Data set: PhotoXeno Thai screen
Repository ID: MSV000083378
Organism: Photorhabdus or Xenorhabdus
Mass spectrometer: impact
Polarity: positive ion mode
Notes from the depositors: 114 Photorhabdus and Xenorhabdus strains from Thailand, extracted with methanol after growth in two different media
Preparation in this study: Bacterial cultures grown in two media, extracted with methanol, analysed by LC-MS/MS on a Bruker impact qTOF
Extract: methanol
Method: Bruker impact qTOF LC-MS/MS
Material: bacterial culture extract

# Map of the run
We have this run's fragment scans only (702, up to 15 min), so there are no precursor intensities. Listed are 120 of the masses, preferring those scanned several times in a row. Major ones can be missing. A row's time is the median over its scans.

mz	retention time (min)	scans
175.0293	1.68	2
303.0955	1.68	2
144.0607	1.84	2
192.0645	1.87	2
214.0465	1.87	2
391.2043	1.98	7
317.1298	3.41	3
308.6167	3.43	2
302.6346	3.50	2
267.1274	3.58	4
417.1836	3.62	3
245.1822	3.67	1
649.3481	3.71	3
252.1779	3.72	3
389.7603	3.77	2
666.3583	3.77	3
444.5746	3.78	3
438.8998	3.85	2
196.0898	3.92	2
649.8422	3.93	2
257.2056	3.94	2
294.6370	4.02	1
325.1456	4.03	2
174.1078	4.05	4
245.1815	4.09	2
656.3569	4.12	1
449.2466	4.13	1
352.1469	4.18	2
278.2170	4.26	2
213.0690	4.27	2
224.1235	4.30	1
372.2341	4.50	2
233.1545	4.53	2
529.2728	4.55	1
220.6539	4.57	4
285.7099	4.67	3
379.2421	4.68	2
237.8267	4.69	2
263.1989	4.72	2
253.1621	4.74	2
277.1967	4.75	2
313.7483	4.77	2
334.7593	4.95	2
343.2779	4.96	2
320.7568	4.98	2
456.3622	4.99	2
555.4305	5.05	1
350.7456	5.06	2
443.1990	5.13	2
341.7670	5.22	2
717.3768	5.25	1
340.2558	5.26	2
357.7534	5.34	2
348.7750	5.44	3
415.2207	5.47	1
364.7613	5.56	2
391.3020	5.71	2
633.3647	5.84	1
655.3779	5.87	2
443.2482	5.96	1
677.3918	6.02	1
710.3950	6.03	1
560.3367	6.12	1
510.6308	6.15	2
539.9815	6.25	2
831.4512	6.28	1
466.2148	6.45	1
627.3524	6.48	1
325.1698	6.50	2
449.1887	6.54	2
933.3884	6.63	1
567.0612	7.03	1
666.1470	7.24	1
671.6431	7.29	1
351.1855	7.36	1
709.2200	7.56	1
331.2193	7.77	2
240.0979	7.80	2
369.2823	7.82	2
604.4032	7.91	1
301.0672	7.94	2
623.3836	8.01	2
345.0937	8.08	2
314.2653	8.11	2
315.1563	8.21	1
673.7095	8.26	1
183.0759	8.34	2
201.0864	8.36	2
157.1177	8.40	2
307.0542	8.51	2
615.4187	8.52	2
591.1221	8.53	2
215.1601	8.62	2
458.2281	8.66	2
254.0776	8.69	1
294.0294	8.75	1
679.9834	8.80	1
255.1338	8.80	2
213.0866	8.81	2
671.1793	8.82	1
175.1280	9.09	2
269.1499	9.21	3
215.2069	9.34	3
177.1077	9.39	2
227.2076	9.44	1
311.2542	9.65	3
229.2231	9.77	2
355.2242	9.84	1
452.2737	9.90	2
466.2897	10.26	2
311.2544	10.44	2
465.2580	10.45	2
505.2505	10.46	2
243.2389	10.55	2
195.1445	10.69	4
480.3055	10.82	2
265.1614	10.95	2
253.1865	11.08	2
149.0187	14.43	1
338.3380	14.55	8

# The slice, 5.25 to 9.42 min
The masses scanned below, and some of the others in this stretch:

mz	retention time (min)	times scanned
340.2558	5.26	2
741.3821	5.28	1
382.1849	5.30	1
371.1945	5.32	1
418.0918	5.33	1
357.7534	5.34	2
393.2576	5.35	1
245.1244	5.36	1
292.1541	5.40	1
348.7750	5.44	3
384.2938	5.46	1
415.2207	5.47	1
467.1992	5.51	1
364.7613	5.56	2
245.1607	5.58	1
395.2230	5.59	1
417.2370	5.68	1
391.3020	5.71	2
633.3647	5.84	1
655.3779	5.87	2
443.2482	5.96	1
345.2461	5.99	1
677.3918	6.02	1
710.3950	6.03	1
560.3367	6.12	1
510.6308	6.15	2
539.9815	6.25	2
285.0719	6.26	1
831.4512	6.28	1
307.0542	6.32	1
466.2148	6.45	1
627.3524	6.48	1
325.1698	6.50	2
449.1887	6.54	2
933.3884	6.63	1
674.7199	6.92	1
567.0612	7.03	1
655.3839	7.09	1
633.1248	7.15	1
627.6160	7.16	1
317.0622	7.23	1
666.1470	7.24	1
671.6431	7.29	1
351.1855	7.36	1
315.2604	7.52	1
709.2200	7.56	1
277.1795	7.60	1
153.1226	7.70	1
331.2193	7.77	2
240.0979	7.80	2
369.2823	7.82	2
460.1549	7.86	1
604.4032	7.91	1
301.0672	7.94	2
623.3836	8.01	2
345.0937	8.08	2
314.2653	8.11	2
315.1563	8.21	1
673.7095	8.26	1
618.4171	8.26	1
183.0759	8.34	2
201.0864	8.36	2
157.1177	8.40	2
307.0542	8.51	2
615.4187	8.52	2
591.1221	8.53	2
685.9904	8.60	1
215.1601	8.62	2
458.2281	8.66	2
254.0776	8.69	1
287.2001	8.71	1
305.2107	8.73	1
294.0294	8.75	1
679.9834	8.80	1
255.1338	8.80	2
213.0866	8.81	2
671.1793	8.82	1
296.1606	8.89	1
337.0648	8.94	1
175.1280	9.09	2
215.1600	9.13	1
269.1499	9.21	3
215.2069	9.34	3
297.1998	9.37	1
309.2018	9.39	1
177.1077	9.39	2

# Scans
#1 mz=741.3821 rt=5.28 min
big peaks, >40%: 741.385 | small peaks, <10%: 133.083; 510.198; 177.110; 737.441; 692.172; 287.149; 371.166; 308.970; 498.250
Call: Best ion formula, uncertain: C36H53N8O9+. This scan alone may not settle the call.
Fragment ions:
- m/z 510.198 C25H28N5O7+
- m/z 741.385 C36H53N8O9+ precursor
Candidates for C36H52N8O9 [M+H]+, with the chance of each:
- CCC(C)C(NC(=O)C1CCCN1C(=O)CNC(=O)C1CCCN1C(=O)C(N)Cc1ccccc1)C(=O)N1CCCC1C(=O)NC(CC(N)=O)C(=O)O: 43%
- none of these: 57%

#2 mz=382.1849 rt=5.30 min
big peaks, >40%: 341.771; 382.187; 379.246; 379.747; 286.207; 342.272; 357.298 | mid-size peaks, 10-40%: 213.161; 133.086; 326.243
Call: Unknown.

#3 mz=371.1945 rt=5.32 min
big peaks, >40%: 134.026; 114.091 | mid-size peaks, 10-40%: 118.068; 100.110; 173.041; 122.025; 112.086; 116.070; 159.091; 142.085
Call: By mass alone: 116.070 C5H10NO2+, 100.110 C6H14N+.

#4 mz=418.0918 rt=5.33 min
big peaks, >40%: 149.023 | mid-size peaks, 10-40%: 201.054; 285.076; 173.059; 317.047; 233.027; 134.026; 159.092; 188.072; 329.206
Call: Unknown.

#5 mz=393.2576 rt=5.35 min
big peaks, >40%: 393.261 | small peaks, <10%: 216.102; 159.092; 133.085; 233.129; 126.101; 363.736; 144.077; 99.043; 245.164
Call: No confident match or formula.

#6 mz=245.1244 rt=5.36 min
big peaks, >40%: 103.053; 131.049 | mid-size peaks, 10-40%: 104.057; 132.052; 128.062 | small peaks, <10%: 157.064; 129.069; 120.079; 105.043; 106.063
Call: Ranked ion formulas (unconfirmed): C14H17N2O2+ 0.17.

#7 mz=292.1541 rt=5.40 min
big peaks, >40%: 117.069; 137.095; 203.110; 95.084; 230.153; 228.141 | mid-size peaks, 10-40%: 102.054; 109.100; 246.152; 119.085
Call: C13H26NO4S+; most likely C13H25NO4S as [M+H]+. No structure assigned.
Fragment ions:
- m/z 95.084 C7H11+
- m/z 102.054 C4H8NO2+
- m/z 109.100 C8H13+
- m/z 117.069 C9H9+
- m/z 119.085 C9H11+
- m/z 137.095 C9H13O+
- m/z 203.110 C10H19O2S+
- m/z 228.141 C12H22NOS+
- m/z 230.153 C12H24NOS+
- m/z 246.152 C12H24NO2S+
Candidates for C13H25NO4S [M+H]+, with the chance of each:
- NC(CCSCCCCCCCCC(=O)O)C(=O)O (in silico): 15%
- none of these: 85%

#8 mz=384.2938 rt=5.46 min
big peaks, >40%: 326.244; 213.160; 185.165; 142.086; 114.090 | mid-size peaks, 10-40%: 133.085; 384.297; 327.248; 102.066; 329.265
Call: Unknown.

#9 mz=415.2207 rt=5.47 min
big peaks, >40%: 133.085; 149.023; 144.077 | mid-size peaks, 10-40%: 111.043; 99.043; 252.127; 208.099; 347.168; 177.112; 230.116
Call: Ranked ion formulas (unconfirmed): C23H31N2O5+ 0.34.

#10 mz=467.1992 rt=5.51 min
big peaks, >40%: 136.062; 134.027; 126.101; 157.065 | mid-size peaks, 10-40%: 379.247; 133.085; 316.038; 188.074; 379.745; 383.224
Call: Composition C22H31N2O9+; not identified further. Another ion of the same compound would help confirm this.

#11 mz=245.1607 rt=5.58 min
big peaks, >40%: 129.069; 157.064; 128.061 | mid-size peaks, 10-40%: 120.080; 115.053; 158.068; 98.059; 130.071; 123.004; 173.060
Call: Ranked ion formulas (unconfirmed): C15H21N2O+ 0.16.

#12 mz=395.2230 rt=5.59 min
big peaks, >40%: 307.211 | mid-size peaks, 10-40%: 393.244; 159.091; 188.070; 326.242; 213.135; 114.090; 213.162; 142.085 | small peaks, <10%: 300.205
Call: Not annotated.

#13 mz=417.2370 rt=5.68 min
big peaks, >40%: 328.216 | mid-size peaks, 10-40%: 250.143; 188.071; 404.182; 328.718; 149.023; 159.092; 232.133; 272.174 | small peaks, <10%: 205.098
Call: Best ion formula, uncertain: C23H33N2O5+. This scan alone may not settle the call.
Fragment ions:
- m/z 149.023 C8H5O3+
- m/z 159.092 C10H11N2+
- m/z 188.071 C11H10NO2+
- m/z 232.133 C14H18NO2+
- m/z 250.143 C14H20NO3+

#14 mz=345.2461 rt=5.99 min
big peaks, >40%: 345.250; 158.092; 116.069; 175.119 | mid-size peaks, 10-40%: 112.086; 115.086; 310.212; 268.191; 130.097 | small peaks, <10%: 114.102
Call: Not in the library, but it fragments like 3-hydroxynonanoyl arginine (CCCCCCC(O)CC(=O)NC(CCCNC(=N)N)C(=O)O) offset by +14.0157 = +CH2. (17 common, 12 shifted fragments) So [M+H]+ of C16H32N4O4. Most simply one more CH2 (methylated form or homolog), position undetermined. The link is tentative.
Fragment ions:
- m/z 112.086 C5H10N3+
- m/z 114.102 C5H12N3+
- m/z 115.086 C5H11N2O+
- m/z 116.069 C5H10NO2+
- m/z 130.097 C5H12N3O+
- m/z 158.092 C6H12N3O2+
- m/z 175.119 C6H15N4O2+
- m/z 268.191 C15H26NO3+
- m/z 310.212 C16H28N3O3+
- m/z 345.250 C16H33N4O4+ precursor

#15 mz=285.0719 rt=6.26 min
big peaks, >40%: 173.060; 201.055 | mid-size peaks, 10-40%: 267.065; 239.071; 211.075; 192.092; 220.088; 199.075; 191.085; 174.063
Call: Formula C16H12O5 ([M+H]+), rings plus double bonds: 11. No structure assigned.
Fragment ions:
- m/z 173.060 C11H9O2+
- m/z 199.075 C13H11O2+
- m/z 201.055 C12H9O3+
- m/z 211.075 C14H11O2+
- m/z 239.071 C15H11O3+
- m/z 267.065 C16H11O4+

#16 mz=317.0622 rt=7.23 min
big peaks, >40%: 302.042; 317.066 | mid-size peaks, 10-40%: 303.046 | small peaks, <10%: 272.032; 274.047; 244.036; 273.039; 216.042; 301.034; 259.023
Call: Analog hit: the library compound | COc1cc(O)c2c(O)c3c(c(O)c2c1)C(=O)C(C)=CC3=O | [M+H]+ | delta +15.9949 | +O. 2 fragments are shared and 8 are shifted. Likely C16H12O7, observed as [M+H]+. The link is tentative.
Fragment ions:
- m/z 259.023 C13H7O6+
- m/z 317.066 C16H13O7+ precursor

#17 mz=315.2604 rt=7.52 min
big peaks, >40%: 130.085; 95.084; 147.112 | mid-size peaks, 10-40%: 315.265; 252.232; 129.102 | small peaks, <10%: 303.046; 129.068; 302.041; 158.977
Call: C17H35N2O3+; most likely C17H34N2O3 as [M+H]+. No structure assigned.
Fragment ions:
- m/z 95.084 C7H11+
- m/z 129.068 C10H9+
- m/z 129.102 C6H13N2O+
- m/z 130.085 C6H12NO2+
- m/z 147.112 C6H15N2O2+
- m/z 252.232 C16H30NO+
- m/z 315.265 C17H35N2O3+ precursor

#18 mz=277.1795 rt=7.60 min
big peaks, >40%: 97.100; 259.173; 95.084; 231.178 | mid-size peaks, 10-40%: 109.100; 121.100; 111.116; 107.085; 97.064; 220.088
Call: C14H29O3S+; most likely C14H28O3S as [M+H]+. No structure assigned.
Fragment ions:
- m/z 95.084 C7H11+
- m/z 97.064 C6H9O+
- m/z 97.100 C7H13+
- m/z 107.085 C8H11+
- m/z 109.100 C8H13+
- m/z 111.116 C8H15+
- m/z 121.100 C9H13+
- m/z 231.178 C13H27OS+
- m/z 259.173 C14H27O2S+

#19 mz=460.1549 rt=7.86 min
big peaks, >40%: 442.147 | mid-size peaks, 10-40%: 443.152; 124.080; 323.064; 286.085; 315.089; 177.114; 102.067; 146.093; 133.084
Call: Neutral losses: H2O to 442.147.

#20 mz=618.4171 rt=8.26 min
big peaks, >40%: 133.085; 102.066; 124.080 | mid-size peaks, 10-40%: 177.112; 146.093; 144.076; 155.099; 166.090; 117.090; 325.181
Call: Best ion formula, uncertain: C33H56N5O6+. This scan alone may not settle the call.
Fragment ions:
- m/z 102.066 C3H8N3O+
- m/z 117.090 C6H13O2+
- m/z 144.076 C5H10N3O2+

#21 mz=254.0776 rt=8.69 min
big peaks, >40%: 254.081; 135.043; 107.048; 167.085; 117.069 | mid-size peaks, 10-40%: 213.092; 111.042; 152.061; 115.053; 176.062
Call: Ranked ion formulas (unconfirmed): C15H12NO3+ 0.30.

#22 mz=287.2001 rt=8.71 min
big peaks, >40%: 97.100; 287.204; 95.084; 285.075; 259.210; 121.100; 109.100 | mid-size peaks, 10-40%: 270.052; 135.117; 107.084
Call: By mass alone: 135.117 C10H15+, 97.100 C7H13+.

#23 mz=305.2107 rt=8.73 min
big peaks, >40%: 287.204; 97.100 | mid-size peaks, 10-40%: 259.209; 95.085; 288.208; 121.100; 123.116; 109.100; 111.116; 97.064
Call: By mass alone: 111.116 C8H15+, 97.100 C7H13+. Ranked ion formulas (unconfirmed): C16H33O3S+ 0.35.

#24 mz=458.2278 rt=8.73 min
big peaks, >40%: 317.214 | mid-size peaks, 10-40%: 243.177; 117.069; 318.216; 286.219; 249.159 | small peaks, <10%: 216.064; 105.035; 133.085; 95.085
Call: Best ion formula, uncertain: C22H37NO7P+.

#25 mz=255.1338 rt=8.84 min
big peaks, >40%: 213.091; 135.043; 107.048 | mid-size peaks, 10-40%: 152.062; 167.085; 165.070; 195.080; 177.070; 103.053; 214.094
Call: Ranked ion formulas (unconfirmed): C17H19O2+ 0.39.

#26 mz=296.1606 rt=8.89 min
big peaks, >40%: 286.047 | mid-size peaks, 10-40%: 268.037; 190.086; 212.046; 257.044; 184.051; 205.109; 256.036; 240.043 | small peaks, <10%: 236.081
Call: Reads as calcium adduct ion (CaC13H26N3O2+).

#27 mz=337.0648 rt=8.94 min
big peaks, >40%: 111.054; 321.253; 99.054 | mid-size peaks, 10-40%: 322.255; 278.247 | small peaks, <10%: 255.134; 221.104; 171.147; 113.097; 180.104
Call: Best ion formula, uncertain: C17H14NaO6+. Another ion of the same compound would help confirm this. Some main peaks are unassigned, so the spectrum may be mixed.

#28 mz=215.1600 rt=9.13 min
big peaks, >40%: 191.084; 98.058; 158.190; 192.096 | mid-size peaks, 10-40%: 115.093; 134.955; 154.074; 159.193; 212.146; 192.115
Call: No confident match or formula.

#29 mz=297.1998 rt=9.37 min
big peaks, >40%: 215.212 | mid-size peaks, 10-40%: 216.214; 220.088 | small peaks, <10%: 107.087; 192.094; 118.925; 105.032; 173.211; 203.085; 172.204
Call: By mass alone: 172.204 C11H26N+, 107.087 C8H11+.

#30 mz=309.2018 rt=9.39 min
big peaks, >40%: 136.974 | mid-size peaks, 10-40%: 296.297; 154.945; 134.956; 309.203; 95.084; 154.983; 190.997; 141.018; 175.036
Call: Unassigned.

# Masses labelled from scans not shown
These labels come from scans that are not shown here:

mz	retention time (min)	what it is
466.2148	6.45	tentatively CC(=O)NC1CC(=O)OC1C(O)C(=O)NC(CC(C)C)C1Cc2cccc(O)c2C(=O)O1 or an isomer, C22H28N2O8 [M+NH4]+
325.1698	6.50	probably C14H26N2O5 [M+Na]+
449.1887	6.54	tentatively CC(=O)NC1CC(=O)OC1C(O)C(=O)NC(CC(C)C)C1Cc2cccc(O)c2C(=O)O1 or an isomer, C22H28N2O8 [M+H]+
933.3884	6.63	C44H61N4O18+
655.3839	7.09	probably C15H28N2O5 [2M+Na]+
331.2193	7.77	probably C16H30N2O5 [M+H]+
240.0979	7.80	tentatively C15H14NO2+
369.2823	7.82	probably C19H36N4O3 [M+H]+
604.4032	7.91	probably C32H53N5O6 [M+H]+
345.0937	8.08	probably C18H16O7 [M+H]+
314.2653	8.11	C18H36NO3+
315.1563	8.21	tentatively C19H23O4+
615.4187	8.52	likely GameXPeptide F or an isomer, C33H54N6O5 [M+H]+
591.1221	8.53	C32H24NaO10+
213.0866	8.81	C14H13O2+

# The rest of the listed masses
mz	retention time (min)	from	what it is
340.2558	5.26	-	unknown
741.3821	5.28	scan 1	tentatively C36H53N8O9+
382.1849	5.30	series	likely a PEG-type polymer or detergent, in a series 44.026 Da apart in neutral mass
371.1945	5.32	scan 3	unknown
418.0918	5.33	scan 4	unknown
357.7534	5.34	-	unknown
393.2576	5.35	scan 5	unknown
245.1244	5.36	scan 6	unknown
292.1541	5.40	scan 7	probably C13H25NO4S [M+H]+
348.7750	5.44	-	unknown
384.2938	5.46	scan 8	unknown
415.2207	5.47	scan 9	unknown
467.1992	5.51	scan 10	probably C22H31N2O9+
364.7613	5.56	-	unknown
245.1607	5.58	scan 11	unknown
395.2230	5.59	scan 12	unknown
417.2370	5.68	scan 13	tentatively C23H33N2O5+
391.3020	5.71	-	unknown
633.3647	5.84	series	likely a PEG-type polymer or detergent, in a series 44.026 Da apart in neutral mass
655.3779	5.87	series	likely a PEG-type polymer or detergent, in a series 44.026 Da apart in neutral mass
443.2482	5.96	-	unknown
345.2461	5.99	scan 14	probably C16H32N4O4 [M+H]+
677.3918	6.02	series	likely a PEG-type polymer or detergent, in a series 44.026 Da apart in neutral mass
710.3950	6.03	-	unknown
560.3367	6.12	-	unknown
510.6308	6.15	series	likely a PEG-type polymer or detergent, in a series 44.026 Da apart in neutral mass
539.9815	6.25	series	likely a PEG-type polymer or detergent, in a series 44.026 Da apart in neutral mass
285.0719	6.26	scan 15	probably C16H12O5 [M+H]+
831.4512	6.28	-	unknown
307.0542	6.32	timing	probably [M+Na]+ of the molecule that gives 285.0719 (C16H12O5)
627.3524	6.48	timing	probably [2M+Na]+ of the molecule that gives 325.1698 (C14H26N2O5)
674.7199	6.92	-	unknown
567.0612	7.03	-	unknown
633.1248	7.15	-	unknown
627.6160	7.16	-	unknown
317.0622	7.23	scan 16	probably C16H12O7 [M+H]+
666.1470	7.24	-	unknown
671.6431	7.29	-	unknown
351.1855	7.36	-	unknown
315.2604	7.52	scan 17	probably C17H34N2O3 [M+H]+
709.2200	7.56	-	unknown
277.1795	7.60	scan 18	probably C14H28O3S [M+H]+
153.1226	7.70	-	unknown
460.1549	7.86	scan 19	unknown
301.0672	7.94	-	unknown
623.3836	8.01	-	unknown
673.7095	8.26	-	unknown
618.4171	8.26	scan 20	tentatively C33H56N5O6+
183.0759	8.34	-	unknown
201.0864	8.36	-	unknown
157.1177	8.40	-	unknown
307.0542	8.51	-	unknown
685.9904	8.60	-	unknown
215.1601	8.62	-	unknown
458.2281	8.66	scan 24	tentatively C22H37NO7P+
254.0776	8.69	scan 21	unknown
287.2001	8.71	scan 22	unknown
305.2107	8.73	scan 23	unknown
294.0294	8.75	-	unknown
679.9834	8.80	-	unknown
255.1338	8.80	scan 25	unknown
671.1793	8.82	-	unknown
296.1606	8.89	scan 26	probably a calcium adduct ion
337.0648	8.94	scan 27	tentatively C17H14NaO6+ (the spectrum may be mixed)
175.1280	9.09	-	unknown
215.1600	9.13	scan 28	unknown
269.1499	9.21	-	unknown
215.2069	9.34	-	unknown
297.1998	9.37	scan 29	unknown
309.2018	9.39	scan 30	unknown
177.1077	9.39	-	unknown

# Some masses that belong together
- At 6.26 min, 2 masses probably come from one molecule, C16H12O5: 285.0719 [M+H]+ and 307.0542 [M+Na]+.
- At 6.50 min, 2 masses probably come from one molecule, C14H26N2O5: 325.1698 [M+Na]+ and 627.3524 [2M+Na]+.